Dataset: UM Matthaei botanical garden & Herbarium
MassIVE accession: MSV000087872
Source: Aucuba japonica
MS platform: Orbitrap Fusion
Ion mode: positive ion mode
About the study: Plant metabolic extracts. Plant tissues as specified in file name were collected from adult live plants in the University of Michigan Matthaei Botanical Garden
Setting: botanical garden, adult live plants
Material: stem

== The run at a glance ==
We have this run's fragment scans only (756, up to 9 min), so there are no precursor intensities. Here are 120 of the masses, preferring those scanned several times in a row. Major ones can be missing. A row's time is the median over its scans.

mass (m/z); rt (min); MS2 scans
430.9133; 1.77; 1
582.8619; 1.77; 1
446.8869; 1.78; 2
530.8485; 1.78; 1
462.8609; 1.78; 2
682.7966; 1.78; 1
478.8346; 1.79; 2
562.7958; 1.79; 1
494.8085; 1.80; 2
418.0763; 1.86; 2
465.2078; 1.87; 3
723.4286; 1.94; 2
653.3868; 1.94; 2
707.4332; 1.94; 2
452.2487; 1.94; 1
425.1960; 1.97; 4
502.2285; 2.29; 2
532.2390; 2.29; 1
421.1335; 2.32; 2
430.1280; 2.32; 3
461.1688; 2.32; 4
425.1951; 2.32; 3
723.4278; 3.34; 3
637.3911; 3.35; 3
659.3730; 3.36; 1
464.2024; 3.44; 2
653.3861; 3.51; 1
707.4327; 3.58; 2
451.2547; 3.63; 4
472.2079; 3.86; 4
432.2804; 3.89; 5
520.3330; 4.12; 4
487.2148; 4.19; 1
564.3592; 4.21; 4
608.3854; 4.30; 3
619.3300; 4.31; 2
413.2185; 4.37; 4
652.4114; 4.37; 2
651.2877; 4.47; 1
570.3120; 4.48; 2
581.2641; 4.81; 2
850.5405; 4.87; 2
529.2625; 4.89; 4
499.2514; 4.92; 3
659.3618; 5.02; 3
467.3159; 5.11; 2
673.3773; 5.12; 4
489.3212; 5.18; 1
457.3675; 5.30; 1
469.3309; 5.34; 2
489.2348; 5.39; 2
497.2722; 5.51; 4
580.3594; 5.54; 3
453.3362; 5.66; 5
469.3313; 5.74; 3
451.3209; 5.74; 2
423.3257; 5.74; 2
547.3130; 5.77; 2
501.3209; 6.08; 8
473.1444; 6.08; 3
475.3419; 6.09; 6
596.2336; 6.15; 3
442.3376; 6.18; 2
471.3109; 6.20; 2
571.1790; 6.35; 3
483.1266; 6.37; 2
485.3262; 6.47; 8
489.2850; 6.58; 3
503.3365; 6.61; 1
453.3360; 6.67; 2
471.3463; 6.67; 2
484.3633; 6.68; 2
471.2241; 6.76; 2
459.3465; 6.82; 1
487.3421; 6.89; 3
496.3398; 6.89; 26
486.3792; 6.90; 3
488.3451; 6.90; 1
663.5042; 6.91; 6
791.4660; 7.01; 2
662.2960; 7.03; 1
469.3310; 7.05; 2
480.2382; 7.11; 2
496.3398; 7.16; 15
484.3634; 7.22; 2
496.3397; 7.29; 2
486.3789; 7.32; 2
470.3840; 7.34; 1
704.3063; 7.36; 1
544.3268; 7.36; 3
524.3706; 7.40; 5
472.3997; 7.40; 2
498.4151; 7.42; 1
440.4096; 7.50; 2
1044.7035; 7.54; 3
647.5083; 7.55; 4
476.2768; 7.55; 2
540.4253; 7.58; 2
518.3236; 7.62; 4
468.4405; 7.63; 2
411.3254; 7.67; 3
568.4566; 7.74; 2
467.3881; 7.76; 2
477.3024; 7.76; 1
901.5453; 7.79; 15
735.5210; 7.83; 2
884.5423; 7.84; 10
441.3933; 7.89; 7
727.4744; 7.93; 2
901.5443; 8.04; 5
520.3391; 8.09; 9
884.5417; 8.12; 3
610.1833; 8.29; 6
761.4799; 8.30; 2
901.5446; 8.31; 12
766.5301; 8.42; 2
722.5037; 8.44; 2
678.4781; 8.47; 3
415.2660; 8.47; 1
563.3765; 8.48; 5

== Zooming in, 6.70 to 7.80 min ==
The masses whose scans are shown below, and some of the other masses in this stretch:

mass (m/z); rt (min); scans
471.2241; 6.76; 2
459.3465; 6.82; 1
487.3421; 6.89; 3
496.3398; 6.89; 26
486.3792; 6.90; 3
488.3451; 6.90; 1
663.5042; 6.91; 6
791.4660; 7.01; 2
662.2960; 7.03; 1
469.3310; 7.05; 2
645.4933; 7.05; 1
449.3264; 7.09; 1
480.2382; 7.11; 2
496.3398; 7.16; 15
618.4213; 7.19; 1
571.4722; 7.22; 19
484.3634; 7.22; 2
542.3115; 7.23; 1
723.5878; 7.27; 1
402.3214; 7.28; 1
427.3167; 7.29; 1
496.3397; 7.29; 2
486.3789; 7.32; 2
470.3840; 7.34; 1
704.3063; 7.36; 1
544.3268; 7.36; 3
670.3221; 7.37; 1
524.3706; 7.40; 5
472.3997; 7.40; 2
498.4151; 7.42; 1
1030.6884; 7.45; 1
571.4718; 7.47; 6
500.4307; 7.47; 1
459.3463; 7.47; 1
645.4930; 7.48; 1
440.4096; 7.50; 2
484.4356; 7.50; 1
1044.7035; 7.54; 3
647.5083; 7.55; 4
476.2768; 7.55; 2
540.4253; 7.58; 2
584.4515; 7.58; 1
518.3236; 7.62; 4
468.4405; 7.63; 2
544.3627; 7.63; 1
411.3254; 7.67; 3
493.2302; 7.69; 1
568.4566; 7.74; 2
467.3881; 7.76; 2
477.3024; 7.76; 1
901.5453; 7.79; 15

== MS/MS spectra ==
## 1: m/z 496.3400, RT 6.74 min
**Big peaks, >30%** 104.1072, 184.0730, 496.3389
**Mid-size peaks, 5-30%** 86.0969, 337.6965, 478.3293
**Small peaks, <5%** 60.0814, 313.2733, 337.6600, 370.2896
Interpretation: Lipid: LPC 16:0 (C24H50NO7P, [M+H]+).
Peak formulas, by exact mass:
  496.3389 C24H51NO7P+ precursor
  478.3293 C24H49NO6P+ (loss of H2O)
  313.2733 C19H37O3+
  184.0730 C5H15NO4P+
  104.1072 C5H14NO+
  86.0969 C5H12N+

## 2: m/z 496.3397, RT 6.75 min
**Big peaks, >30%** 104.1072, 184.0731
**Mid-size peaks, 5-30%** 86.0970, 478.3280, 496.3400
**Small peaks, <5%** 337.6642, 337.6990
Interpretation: [M+H]+ of LPC 16:0, C24H50NO7P (rule-based lipid annotation).
Peak formulas, by exact mass:
  496.3400 C24H51NO7P+ precursor
  184.0731 C5H15NO4P+
  104.1072 C5H14NO+
  86.0970 C5H12N+

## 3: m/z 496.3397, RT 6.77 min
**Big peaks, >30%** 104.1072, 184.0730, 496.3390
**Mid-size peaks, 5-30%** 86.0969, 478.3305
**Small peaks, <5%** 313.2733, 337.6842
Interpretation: lysophosphatidylcholine; LPC 16:0; C24H50NO7P; [M+H]+.
Peak formulas, by exact mass:
  496.3390 C24H51NO7P+ precursor
  478.3305 C24H49NO6P+ (loss of H2O)
  184.0730 C5H15NO4P+
  104.1072 C5H14NO+
  86.0969 C5H12N+

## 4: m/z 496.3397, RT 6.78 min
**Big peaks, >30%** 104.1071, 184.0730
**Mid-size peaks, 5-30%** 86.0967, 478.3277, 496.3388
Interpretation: LPC 16:0, C24H50NO7P, [M+H]+; lysophosphatidylcholine by its class-specific fragments.
Peak formulas, by exact mass:
  496.3388 C24H51NO7P+ precursor
  184.0730 C5H15NO4P+
  104.1071 C5H14NO+
  86.0967 C5H12N+

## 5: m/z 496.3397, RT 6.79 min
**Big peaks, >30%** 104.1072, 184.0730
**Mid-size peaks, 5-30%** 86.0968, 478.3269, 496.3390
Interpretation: lysophosphatidylcholine; LPC 16:0; C24H50NO7P; [M+H]+.
Peak formulas, by exact mass:
  496.3390 C24H51NO7P+ precursor
  184.0730 C5H15NO4P+
  104.1072 C5H14NO+
  86.0968 C5H12N+

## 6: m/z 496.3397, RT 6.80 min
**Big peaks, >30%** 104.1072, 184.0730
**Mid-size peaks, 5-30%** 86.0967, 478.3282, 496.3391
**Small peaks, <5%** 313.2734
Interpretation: Level 3: LPC 16:0 | C24H50NO7P | [M+H]+.
Peak formulas, by exact mass:
  496.3391 C24H51NO7P+ precursor
  478.3282 C24H49NO6P+ (loss of H2O)
  184.0730 C5H15NO4P+
  104.1072 C5H14NO+
  86.0967 C5H12N+

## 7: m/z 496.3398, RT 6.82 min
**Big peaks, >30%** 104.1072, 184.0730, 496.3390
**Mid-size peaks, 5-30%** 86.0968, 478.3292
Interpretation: lysophosphatidylcholine; LPC 16:0; C24H50NO7P; [M+H]+.
Peak formulas, by exact mass:
  496.3390 C24H51NO7P+ precursor
  478.3292 C24H49NO6P+ (loss of H2O)
  184.0730 C5H15NO4P+
  104.1072 C5H14NO+
  86.0968 C5H12N+

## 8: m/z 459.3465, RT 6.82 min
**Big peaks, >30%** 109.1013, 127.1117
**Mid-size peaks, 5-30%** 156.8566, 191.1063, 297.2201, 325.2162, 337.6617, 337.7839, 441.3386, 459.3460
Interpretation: Composition C29H47O4+; not identified further. Confidence 0.97.
Peak formulas, by exact mass:
  459.3460 C29H47O4+ precursor
  441.3386 C29H45O3+ (loss of H2O)
  191.1063 C12H15O2+
  127.1117 C8H15O+
  109.1013 C8H13+

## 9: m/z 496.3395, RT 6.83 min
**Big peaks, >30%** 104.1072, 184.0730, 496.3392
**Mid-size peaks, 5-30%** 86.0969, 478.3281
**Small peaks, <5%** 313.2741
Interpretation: Lipid: LPC 16:0 (C24H50NO7P, [M+H]+).
Peak formulas, by exact mass:
  496.3392 C24H51NO7P+ precursor
  478.3281 C24H49NO6P+ (loss of H2O)
  184.0730 C5H15NO4P+
  104.1072 C5H14NO+
  86.0969 C5H12N+

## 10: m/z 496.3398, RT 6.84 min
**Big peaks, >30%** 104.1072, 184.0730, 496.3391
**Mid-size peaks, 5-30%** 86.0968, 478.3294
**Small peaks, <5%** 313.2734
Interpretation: lysophosphatidylcholine; LPC 16:0; C24H50NO7P; [M+H]+.
Peak formulas, by exact mass:
  496.3391 C24H51NO7P+ precursor
  478.3294 C24H49NO6P+ (loss of H2O)
  184.0730 C5H15NO4P+
  104.1072 C5H14NO+
  86.0968 C5H12N+

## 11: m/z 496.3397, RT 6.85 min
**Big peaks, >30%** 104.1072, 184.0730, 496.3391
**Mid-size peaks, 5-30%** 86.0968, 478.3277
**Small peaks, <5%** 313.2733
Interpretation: Lipid: LPC 16:0 (C24H50NO7P, [M+H]+). Branching and the place of the chain on the backbone are not determined.
Peak formulas, by exact mass:
  496.3391 C24H51NO7P+ precursor
  184.0730 C5H15NO4P+
  104.1072 C5H14NO+
  86.0968 C5H12N+

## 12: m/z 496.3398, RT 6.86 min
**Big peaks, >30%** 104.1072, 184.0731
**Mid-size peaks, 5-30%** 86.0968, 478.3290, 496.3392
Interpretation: Lipid: LPC 16:0 (C24H50NO7P, [M+H]+).
Peak formulas, by exact mass:
  496.3392 C24H51NO7P+ precursor
  478.3290 C24H49NO6P+ (loss of H2O)
  184.0731 C5H15NO4P+
  104.1072 C5H14NO+
  86.0968 C5H12N+

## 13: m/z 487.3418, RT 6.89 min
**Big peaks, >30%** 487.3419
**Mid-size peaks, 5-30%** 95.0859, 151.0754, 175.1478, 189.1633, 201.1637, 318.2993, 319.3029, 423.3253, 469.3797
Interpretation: C30H47O5+; most likely C30H46O5 as [M+H]+. No structure assigned. Confidence 0.84. Likely class: Prenol lipids.
Peak formulas, by exact mass:
  487.3419 C30H47O5+ precursor
  423.3253 C29H43O2+ (loss of CH2O2 + H2O)
  201.1637 C15H21+
  175.1478 C13H19+
  151.0754 C9H11O2+
  95.0859 C7H11+

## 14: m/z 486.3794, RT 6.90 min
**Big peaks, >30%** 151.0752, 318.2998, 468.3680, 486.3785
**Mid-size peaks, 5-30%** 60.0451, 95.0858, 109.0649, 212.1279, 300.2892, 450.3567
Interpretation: Composition C27H52NO6+; not identified further. Confidence 0.92.
Peak formulas, by exact mass:
  486.3785 C27H52NO6+ precursor
  468.3680 C27H50NO5+ (loss of H2O)
  450.3567 C27H48NO4+ (loss of 2 H2O)
  318.2998 C18H40NO3+
  300.2892 C18H38NO2+
  212.1279 C11H18NO3+
  151.0752 C9H11O2+
  109.0649 C7H9O+
  95.0858 C7H11+
  60.0451 C2H6NO+

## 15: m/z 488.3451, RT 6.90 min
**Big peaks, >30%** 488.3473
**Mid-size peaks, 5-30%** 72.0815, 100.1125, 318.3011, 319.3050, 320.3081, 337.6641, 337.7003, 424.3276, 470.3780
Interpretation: Composition C30H47O5+; not identified further. What was isolated is the M+1 isotope of that ion.

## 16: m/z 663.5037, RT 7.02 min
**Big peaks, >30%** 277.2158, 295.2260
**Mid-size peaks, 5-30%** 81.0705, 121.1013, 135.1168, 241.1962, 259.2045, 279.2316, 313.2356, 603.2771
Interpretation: Small ions: 135.1168 C10H15+, 121.1013 C9H13+, 81.0705 C6H9+.

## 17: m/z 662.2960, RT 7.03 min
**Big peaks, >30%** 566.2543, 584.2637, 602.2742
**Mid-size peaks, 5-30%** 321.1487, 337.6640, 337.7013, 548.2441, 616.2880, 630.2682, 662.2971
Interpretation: Ion formula probably C41H41N3NaO4+. Another ion of the same compound would help confirm this.

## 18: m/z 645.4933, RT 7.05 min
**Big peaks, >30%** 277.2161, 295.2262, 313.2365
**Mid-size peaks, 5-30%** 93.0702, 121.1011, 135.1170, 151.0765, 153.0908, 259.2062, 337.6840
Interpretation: Small ions: 151.0765 C9H11O2+, 135.1170 C10H15+, 121.1011 C9H13+, 93.0702 C7H9+.

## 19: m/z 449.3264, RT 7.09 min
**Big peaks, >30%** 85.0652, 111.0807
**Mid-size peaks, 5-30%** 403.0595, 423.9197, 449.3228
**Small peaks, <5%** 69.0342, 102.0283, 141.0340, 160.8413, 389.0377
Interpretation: Ion formula probably C27H45O5+. Another ion of the same compound would help confirm this. Confidence 0.69.
Peak formulas, by exact mass:
  449.3228 C27H45O5+ precursor
  111.0807 C7H11O+
  85.0652 C5H9O+

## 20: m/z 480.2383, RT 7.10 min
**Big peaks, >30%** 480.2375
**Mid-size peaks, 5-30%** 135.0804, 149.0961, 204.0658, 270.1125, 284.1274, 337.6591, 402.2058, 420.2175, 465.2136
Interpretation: Composition C28H34NO6+; not identified further. Confidence 0.95.
Peak formulas, by exact mass:
  480.2375 C28H34NO6+ precursor
  465.2136 C27H31NO6+•
  420.2175 C26H30NO4+ (loss of C2H4O2)
  402.2058 C26H28NO3+ (loss of C2H6O3)
  284.1274 C14H20O6+•
  270.1125 C16H16NO3+
  204.0658 C11H10NO3+
  149.0961 C10H13O+
  135.0804 C9H11O+

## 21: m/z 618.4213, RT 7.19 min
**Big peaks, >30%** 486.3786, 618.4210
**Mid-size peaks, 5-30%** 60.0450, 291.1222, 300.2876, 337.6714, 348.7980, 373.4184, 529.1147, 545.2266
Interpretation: Mass differences fit C5H8O4 to 486.3786. Small ions: 60.0450 C2H6NO+.

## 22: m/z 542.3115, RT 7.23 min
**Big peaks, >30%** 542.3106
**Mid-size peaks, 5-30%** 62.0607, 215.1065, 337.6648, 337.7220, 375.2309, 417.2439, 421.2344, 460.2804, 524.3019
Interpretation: Ion formula probably C31H44NO7+. Another ion of the same compound would help confirm this.

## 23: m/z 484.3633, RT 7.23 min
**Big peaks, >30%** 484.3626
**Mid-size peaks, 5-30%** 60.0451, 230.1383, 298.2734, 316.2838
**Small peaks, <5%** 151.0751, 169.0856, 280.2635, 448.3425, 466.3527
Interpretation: Ion formula probably C27H50NO6+. Confidence 0.64.
Peak formulas, by exact mass:
  484.3626 C27H50NO6+ precursor
  466.3527 C27H48NO5+ (loss of H2O)
  448.3425 C27H46NO4+ (loss of 2 H2O)
  298.2734 C18H36NO2+
  280.2635 C18H34NO+
  230.1383 C11H20NO4+
  169.0856 C9H13O3+
  151.0751 C9H11O2+
  60.0451 C2H6NO+

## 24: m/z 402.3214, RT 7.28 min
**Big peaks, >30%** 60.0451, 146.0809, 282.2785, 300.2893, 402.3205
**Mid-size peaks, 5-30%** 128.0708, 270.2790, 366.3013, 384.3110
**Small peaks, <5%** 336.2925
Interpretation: Ion formula probably C22H44NO5+. Confidence 0.87.
Peak formulas, by exact mass:
  402.3205 C22H44NO5+ precursor
  384.3110 C22H42NO4+ (loss of H2O)
  366.3013 C22H40NO3+ (loss of 2 H2O)
  300.2893 C18H38NO2+
  282.2785 C18H36NO+
  270.2790 C17H36NO+
  146.0809 C6H12NO3+
  128.0708 C6H10NO2+
  60.0451 C2H6NO+

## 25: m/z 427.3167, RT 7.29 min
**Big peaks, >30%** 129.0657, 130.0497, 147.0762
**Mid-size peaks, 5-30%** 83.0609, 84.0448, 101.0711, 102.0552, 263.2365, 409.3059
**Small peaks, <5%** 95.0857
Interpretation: C23H43N2O5+; most likely C23H42N2O5 as [M+H]+. No structure assigned. Confidence 0.95. Likely class: Carboxylic acids and derivatives.
Peak formulas, by exact mass:
  409.3059 C23H41N2O4+ (loss of H2O)
  263.2365 C18H31O+
  147.0762 C5H11N2O3+
  130.0497 C5H8NO3+
  129.0657 C5H9N2O2+
  102.0552 C4H8NO2+
  101.0711 C4H9N2O+
  95.0857 C7H11+
  84.0448 C4H6NO+
  83.0609 C4H7N2+

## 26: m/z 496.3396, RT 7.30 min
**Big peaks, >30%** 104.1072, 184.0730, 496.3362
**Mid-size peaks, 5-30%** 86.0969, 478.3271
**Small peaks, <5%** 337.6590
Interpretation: LPC 16:0, C24H50NO7P, [M+H]+; lysophosphatidylcholine by its class-specific fragments.
Peak formulas, by exact mass:
  496.3362 C24H51NO7P+ precursor
  184.0730 C5H15NO4P+
  104.1072 C5H14NO+
  86.0969 C5H12N+

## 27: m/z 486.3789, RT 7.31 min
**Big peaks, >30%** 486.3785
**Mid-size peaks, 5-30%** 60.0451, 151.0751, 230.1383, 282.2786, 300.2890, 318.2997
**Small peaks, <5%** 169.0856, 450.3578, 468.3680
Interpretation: Composition C27H52NO6+; not identified further. Confidence 0.92.
Peak formulas, by exact mass:
  486.3785 C27H52NO6+ precursor
  468.3680 C27H50NO5+ (loss of H2O)
  450.3578 C27H48NO4+ (loss of 2 H2O)
  318.2997 C18H40NO3+
  300.2890 C18H38NO2+
  282.2786 C18H36NO+
  230.1383 C11H20NO4+
  169.0856 C9H13O3+
  151.0751 C9H11O2+
  60.0451 C2H6NO+

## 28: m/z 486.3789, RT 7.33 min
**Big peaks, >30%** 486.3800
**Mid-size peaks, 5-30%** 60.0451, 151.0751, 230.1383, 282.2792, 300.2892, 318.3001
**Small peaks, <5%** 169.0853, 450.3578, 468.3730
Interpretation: Composition C27H52NO6+; not identified further. Confidence 0.92.
Peak formulas, by exact mass:
  486.3800 C27H52NO6+ precursor
  450.3578 C27H48NO4+ (loss of 2 H2O)
  318.3001 C18H40NO3+
  300.2892 C18H38NO2+
  282.2792 C18H36NO+
  230.1383 C11H20NO4+
  151.0751 C9H11O2+
  60.0451 C2H6NO+

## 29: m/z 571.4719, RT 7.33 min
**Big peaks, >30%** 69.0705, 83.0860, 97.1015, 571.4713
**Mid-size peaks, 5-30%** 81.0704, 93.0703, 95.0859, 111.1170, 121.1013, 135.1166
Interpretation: Composition C37H63O4+; not identified further. Confidence 0.99. Likely class: Glycerolipids.
Peak formulas, by exact mass:
  571.4713 C37H63O4+ precursor
  135.1166 C10H15+
  121.1013 C9H13+
  111.1170 C8H15+
  97.1015 C7H13+
  95.0859 C7H11+
  93.0703 C7H9+
  83.0860 C6H11+
  81.0704 C6H9+
  69.0705 C5H9+

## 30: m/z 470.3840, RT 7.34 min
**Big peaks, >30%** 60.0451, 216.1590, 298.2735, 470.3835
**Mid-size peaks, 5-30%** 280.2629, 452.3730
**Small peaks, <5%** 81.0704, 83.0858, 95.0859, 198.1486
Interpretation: A weak lead: Cer 27:2;O4, C27H51NO5, [M+H]+. Confidence 0.58.
Peak formulas, by exact mass:
  470.3835 C27H52NO5+ precursor
  452.3730 C27H50NO4+ (loss of H2O)
  298.2735 C18H36NO2+
  280.2629 C18H34NO+
  216.1590 C11H22NO3+
  198.1486 C11H20NO2+
  95.0859 C7H11+
  83.0858 C6H11+
  81.0704 C6H9+
  60.0451 C2H6NO+

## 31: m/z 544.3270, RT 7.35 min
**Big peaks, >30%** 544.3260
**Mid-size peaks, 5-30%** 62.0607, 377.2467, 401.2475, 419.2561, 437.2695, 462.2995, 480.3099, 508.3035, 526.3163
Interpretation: Mass differences fit H2O to 526.3163. Small ions: 62.0607 C2H8NO+. Tentative formulas, best first: C29H47NNaO7+, score 0.15.

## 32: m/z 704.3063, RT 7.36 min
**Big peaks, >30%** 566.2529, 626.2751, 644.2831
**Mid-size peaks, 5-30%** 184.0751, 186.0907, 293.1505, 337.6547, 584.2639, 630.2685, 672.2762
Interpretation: No confident match or formula.

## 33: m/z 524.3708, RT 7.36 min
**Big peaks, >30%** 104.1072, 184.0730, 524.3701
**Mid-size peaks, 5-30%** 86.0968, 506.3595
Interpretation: Level 3: LPC 18:0 | C26H54NO7P | [M+H]+.
Peak formulas, by exact mass:
  524.3701 C26H55NO7P+ precursor
  506.3595 C26H53NO6P+ (loss of H2O)
  184.0730 C5H15NO4P+
  104.1072 C5H14NO+
  86.0968 C5H12N+

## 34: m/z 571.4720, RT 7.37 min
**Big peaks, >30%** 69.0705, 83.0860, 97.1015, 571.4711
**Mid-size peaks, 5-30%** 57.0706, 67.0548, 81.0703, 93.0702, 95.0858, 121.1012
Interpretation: Composition C37H63O4+; not identified further. Confidence 0.99. Likely class: Glycerolipids.
Peak formulas, by exact mass:
  571.4711 C37H63O4+ precursor
  121.1012 C9H13+
  97.1015 C7H13+
  95.0858 C7H11+
  93.0702 C7H9+
  83.0860 C6H11+
  81.0703 C6H9+
  69.0705 C5H9+
  67.0548 C5H7+
  57.0706 C4H9+

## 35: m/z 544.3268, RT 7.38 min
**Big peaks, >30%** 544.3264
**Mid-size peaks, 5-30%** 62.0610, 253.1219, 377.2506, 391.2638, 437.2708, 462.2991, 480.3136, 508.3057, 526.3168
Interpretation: Ion formula probably C31H46NO7+. Confidence 0.65.
Peak formulas, by exact mass:
  544.3264 C31H46NO7+ precursor
  526.3168 C31H44NO6+ (loss of H2O)
  508.3057 C31H42NO5+ (loss of 2 H2O)
  480.3136 C30H42NO4+ (loss of CH2O2 + H2O)
  462.2991 C27H42O6+•
  437.2708 C28H37O4+
  391.2638 C27H35O2+
  377.2506 C26H33O2+
  253.1219 C17H17O2+
  62.0610 C2H8NO+

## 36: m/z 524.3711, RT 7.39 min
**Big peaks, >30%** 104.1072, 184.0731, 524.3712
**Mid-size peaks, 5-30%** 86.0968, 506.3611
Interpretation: LPC 18:0, C26H54NO7P, [M+H]+; lysophosphatidylcholine by its class-specific fragments.
Peak formulas, by exact mass:
  524.3712 C26H55NO7P+ precursor
  506.3611 C26H53NO6P+ (loss of H2O)
  184.0731 C5H15NO4P+
  104.1072 C5H14NO+
  86.0968 C5H12N+

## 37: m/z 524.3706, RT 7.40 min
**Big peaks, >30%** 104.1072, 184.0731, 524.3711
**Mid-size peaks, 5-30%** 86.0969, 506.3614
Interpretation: lysophosphatidylcholine; LPC 18:0; C26H54NO7P; [M+H]+.
Peak formulas, by exact mass:
  524.3711 C26H55NO7P+ precursor
  506.3614 C26H53NO6P+ (loss of H2O)
  184.0731 C5H15NO4P+
  104.1072 C5H14NO+
  86.0969 C5H12N+

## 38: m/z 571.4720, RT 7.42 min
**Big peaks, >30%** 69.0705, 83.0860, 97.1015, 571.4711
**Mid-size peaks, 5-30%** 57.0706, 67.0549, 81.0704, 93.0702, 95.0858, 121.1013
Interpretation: Composition C37H63O4+; not identified further. Confidence 0.99. Likely class: Glycerolipids.
Peak formulas, by exact mass:
  571.4711 C37H63O4+ precursor
  121.1013 C9H13+
  97.1015 C7H13+
  95.0858 C7H11+
  93.0702 C7H9+
  83.0860 C6H11+
  81.0704 C6H9+
  69.0705 C5H9+
  67.0549 C5H7+
  57.0706 C4H9+

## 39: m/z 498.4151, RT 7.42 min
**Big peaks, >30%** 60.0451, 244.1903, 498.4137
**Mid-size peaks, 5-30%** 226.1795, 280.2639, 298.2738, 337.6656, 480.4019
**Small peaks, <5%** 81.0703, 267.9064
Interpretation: Ion formula probably C29H56NO5+. Confidence 0.79.
Possible structures for C29H57NO6 [M+H-H2O]+ (probability):
  0.22 CCCCCCCCCCCCCCC(O)C(O)C(CO)NC(=O)CCCCCCCCC(=O)OC
  0.78 something else
Peak formulas, by exact mass:
  498.4137 C29H56NO5+ precursor
  298.2738 C18H36NO2+
  280.2639 C18H34NO+
  244.1903 C13H26NO3+
  81.0703 C6H9+
  60.0451 C2H6NO+

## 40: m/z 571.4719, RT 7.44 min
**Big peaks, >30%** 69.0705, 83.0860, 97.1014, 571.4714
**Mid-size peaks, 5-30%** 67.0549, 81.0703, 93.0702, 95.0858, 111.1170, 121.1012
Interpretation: Composition C37H63O4+; not identified further. Confidence 0.99. Likely class: Glycerolipids.
Peak formulas, by exact mass:
  571.4714 C37H63O4+ precursor
  121.1012 C9H13+
  111.1170 C8H15+
  97.1014 C7H13+
  95.0858 C7H11+
  93.0702 C7H9+
  83.0860 C6H11+
  81.0703 C6H9+
  69.0705 C5H9+
  67.0549 C5H7+

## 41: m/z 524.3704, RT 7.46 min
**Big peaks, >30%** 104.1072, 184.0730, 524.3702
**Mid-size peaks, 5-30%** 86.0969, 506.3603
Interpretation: Level 3: LPC 18:0 | C26H54NO7P | [M+H]+. The spectrum gives chain length, not branching or attachment site.
Peak formulas, by exact mass:
  524.3702 C26H55NO7P+ precursor
  506.3603 C26H53NO6P+ (loss of H2O)
  184.0730 C5H15NO4P+
  104.1072 C5H14NO+
  86.0969 C5H12N+

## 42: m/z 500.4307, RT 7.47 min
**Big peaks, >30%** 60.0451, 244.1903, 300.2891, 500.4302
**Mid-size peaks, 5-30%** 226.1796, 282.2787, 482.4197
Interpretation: Lipid Cer 29:1;O4 (C29H57NO5, [M+H]+); chains and positions are not fixed. Confidence 0.93.
Peak formulas, by exact mass:
  500.4302 C29H58NO5+ precursor
  482.4197 C29H56NO4+ (loss of H2O)
  300.2891 C18H38NO2+
  282.2787 C18H36NO+
  244.1903 C13H26NO3+
  60.0451 C2H6NO+

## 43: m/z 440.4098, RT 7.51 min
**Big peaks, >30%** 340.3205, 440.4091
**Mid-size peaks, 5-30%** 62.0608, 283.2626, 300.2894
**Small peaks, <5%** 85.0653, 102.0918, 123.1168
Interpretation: C27H54NO3+; most likely C27H53NO3 as [M+H]+. No structure assigned. Confidence 0.97. Likely class: Fatty Acyls.
Possible structures for C27H53NO3 [M+H]+ (probability):
  0.20 CCCCCCCCCCCCCCCC(=O)OCCN1C(C)(C)CC(O)CC1(C)C (in silico)
  0.80 something else
Peak formulas, by exact mass:
  440.4091 C27H54NO3+ precursor
  340.3205 C21H42NO2+
  300.2894 C18H38NO2+
  283.2626 C18H35O2+
  123.1168 C9H15+
  102.0918 C5H12NO+
  85.0653 C5H9O+
  62.0608 C2H8NO+

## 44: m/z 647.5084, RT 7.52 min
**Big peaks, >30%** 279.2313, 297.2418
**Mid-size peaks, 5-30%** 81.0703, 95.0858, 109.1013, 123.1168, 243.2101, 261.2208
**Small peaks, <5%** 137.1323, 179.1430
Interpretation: Tentative formulas, best first: C36H71O9+, score 0.75. If right, neutral C36H70O9, [M+H]+. If C36H71O9+: assigned ions: 297.2418 C18H33O3+, 279.2313 C18H31O2+, 261.2208 C18H29O+, 179.1430 C12H19O+, 137.1323 C10H17+, 123.1168 C9H15+, 109.1013 C8H13+, 95.0858 C7H11+, 81.0703 C6H9+.

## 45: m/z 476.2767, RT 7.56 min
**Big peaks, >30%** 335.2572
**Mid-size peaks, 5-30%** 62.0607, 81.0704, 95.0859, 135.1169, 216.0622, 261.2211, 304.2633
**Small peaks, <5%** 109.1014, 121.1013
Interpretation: [M+H]+ of LPE 18:3, C23H42NO7P (rule-based lipid annotation).
Peak formulas, by exact mass:
  304.2633 C20H34NO+
  261.2211 C18H29O+
  135.1169 C10H15+
  121.1013 C9H13+
  109.1014 C8H13+
  95.0859 C7H11+
  81.0704 C6H9+
  62.0607 C2H8NO+

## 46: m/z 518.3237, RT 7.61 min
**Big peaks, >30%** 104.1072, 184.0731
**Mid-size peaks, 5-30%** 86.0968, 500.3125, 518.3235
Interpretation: lysophosphatidylcholine; LPC 18:3; C26H48NO7P; [M+H]+.
Peak formulas, by exact mass:
  518.3235 C26H49NO7P+ precursor
  500.3125 C26H47NO6P+ (loss of H2O)
  184.0731 C5H15NO4P+
  104.1072 C5H14NO+
  86.0968 C5H12N+

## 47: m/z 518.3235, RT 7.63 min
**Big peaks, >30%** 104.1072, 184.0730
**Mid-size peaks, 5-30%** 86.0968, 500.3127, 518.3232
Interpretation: [M+H]+ of LPC 18:3, C26H48NO7P (rule-based lipid annotation).
Peak formulas, by exact mass:
  518.3232 C26H49NO7P+ precursor
  500.3127 C26H47NO6P+ (loss of H2O)
  184.0730 C5H15NO4P+
  104.1072 C5H14NO+
  86.0968 C5H12N+

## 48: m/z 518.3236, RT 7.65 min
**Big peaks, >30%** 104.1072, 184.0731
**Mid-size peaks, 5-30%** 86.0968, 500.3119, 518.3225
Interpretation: [M+H]+ of LPC 18:3, C26H48NO7P (rule-based lipid annotation).
Peak formulas, by exact mass:
  518.3225 C26H49NO7P+ precursor
  184.0731 C5H15NO4P+
  104.1072 C5H14NO+
  86.0968 C5H12N+

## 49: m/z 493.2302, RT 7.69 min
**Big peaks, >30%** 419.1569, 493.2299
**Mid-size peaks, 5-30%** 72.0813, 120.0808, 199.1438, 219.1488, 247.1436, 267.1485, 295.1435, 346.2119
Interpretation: Small ions: 120.0808 C8H10N+, 72.0813 C4H10N+. Commonly read as 120.0808 (phenylalanine immonium), though other structures fit. Tentative formulas, best first: C21H38N2O9P+, score 0.12.

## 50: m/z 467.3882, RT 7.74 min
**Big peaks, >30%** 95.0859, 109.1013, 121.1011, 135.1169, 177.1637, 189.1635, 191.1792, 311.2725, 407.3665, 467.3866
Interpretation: [M+H-H2O]+, C32H52O3, CC(=O)OC1CCC2(C)C(CCC3(C)C2CCC2C4C5OCC4(CCC5(C)C)CCC23C)C1(C)C, 4,5,9,9,13,20,20-heptamethyl-24-oxahexacyclo[17.3.2.0<1,18>.0<4,17>.0<5,14>.0< 8,13>]tetracos-10-yl acetate [level 2]. Belongs to Prenol lipids.
Peak formulas, by exact mass:
  467.3866 C32H51O2+ precursor
  407.3665 C30H47+ (loss of C2H4O2)
  191.1792 C14H23+
  189.1635 C14H21+
  177.1637 C13H21+
  135.1169 C10H15+
  121.1011 C9H13+
  109.1013 C8H13+
  95.0859 C7H11+

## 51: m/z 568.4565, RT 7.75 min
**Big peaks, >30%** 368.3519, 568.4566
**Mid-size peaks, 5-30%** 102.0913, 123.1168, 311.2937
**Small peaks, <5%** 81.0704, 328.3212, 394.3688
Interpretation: C33H62NO6+; most likely C33H61NO6 as [M+H]+. No structure assigned. Confidence 0.96. Likely class: Fatty Acyls.
Possible structures for C33H61NO6 [M+H]+ (probability):
  0.22 CCCCCCCCCCCCCCCCCC(=O)OCCN1C(C)(C)CC(OC(=O)CCC(=O)O)CC1(C)C (in silico)
  0.78 something else
Peak formulas, by exact mass:
  568.4566 C33H62NO6+ precursor
  368.3519 C23H46NO2+
  328.3212 C20H42NO2+
  123.1168 C9H15+
  102.0913 C5H12NO+

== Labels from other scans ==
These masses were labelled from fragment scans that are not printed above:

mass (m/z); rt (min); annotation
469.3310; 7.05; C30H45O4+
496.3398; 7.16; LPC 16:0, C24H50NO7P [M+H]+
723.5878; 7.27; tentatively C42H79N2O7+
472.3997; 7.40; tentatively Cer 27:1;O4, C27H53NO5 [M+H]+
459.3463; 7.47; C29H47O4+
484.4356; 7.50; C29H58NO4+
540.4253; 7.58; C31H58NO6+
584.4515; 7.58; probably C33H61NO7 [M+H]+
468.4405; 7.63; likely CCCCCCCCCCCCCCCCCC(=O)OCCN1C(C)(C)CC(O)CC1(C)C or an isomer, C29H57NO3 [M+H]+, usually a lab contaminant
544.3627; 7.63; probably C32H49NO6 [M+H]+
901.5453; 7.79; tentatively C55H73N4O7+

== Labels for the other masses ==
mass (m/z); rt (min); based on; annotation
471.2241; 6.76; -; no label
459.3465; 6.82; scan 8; C29H47O4+
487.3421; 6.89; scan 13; probably C30H46O5 [M+H]+
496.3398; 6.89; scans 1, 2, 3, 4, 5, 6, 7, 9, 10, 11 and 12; LPC 16:0, C24H50NO7P [M+H]+
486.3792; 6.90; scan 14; C27H52NO6+
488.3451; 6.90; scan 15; perhaps an isotope peak of C30H47O5+
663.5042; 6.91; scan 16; no label
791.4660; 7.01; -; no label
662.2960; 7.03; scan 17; tentatively C41H41N3NaO4+
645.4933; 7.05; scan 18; no label
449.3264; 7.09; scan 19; tentatively C27H45O5+
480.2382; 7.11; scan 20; C28H34NO6+
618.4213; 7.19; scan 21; no label
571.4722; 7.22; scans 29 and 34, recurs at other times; C37H63O4+ (perhaps background, or a peak's tail)
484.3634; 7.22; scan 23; tentatively C27H50NO6+
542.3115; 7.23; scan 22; tentatively C31H44NO7+
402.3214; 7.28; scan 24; tentatively C22H44NO5+
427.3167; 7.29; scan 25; probably C23H42N2O5 [M+H]+
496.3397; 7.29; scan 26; LPC 16:0, C24H50NO7P [M+H]+
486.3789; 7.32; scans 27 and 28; C27H52NO6+
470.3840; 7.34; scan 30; tentatively Cer 27:2;O4, C27H51NO5 [M+H]+
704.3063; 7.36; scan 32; no label
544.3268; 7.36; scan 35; tentatively C31H46NO7+
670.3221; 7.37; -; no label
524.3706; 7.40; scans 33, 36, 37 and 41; LPC 18:0, C26H54NO7P [M+H]+
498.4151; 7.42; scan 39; tentatively C29H56NO5+
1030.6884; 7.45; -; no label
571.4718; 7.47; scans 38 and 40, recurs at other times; C37H63O4+ (perhaps background, or a peak's tail)
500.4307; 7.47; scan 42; Cer 29:1;O4, C29H57NO5 [M+H]+
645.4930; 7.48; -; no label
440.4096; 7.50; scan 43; probably C27H53NO3 [M+H]+
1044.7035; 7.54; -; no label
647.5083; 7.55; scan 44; no label
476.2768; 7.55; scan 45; LPE 18:3, C23H42NO7P [M+H]+
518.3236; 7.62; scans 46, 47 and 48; LPC 18:3, C26H48NO7P [M+H]+
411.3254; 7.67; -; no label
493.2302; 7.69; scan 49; no label
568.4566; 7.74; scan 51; probably C33H61NO6 [M+H]+
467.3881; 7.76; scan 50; putatively 4,5,9,9,13,20,20-heptamethyl-24-oxahexacyclo[17.3.2.0<1,18>.0<4,17>.0<5,14>.0< 8,13>]tetracos-10-yl acetate, C32H52O3 [M+H-H2O]+
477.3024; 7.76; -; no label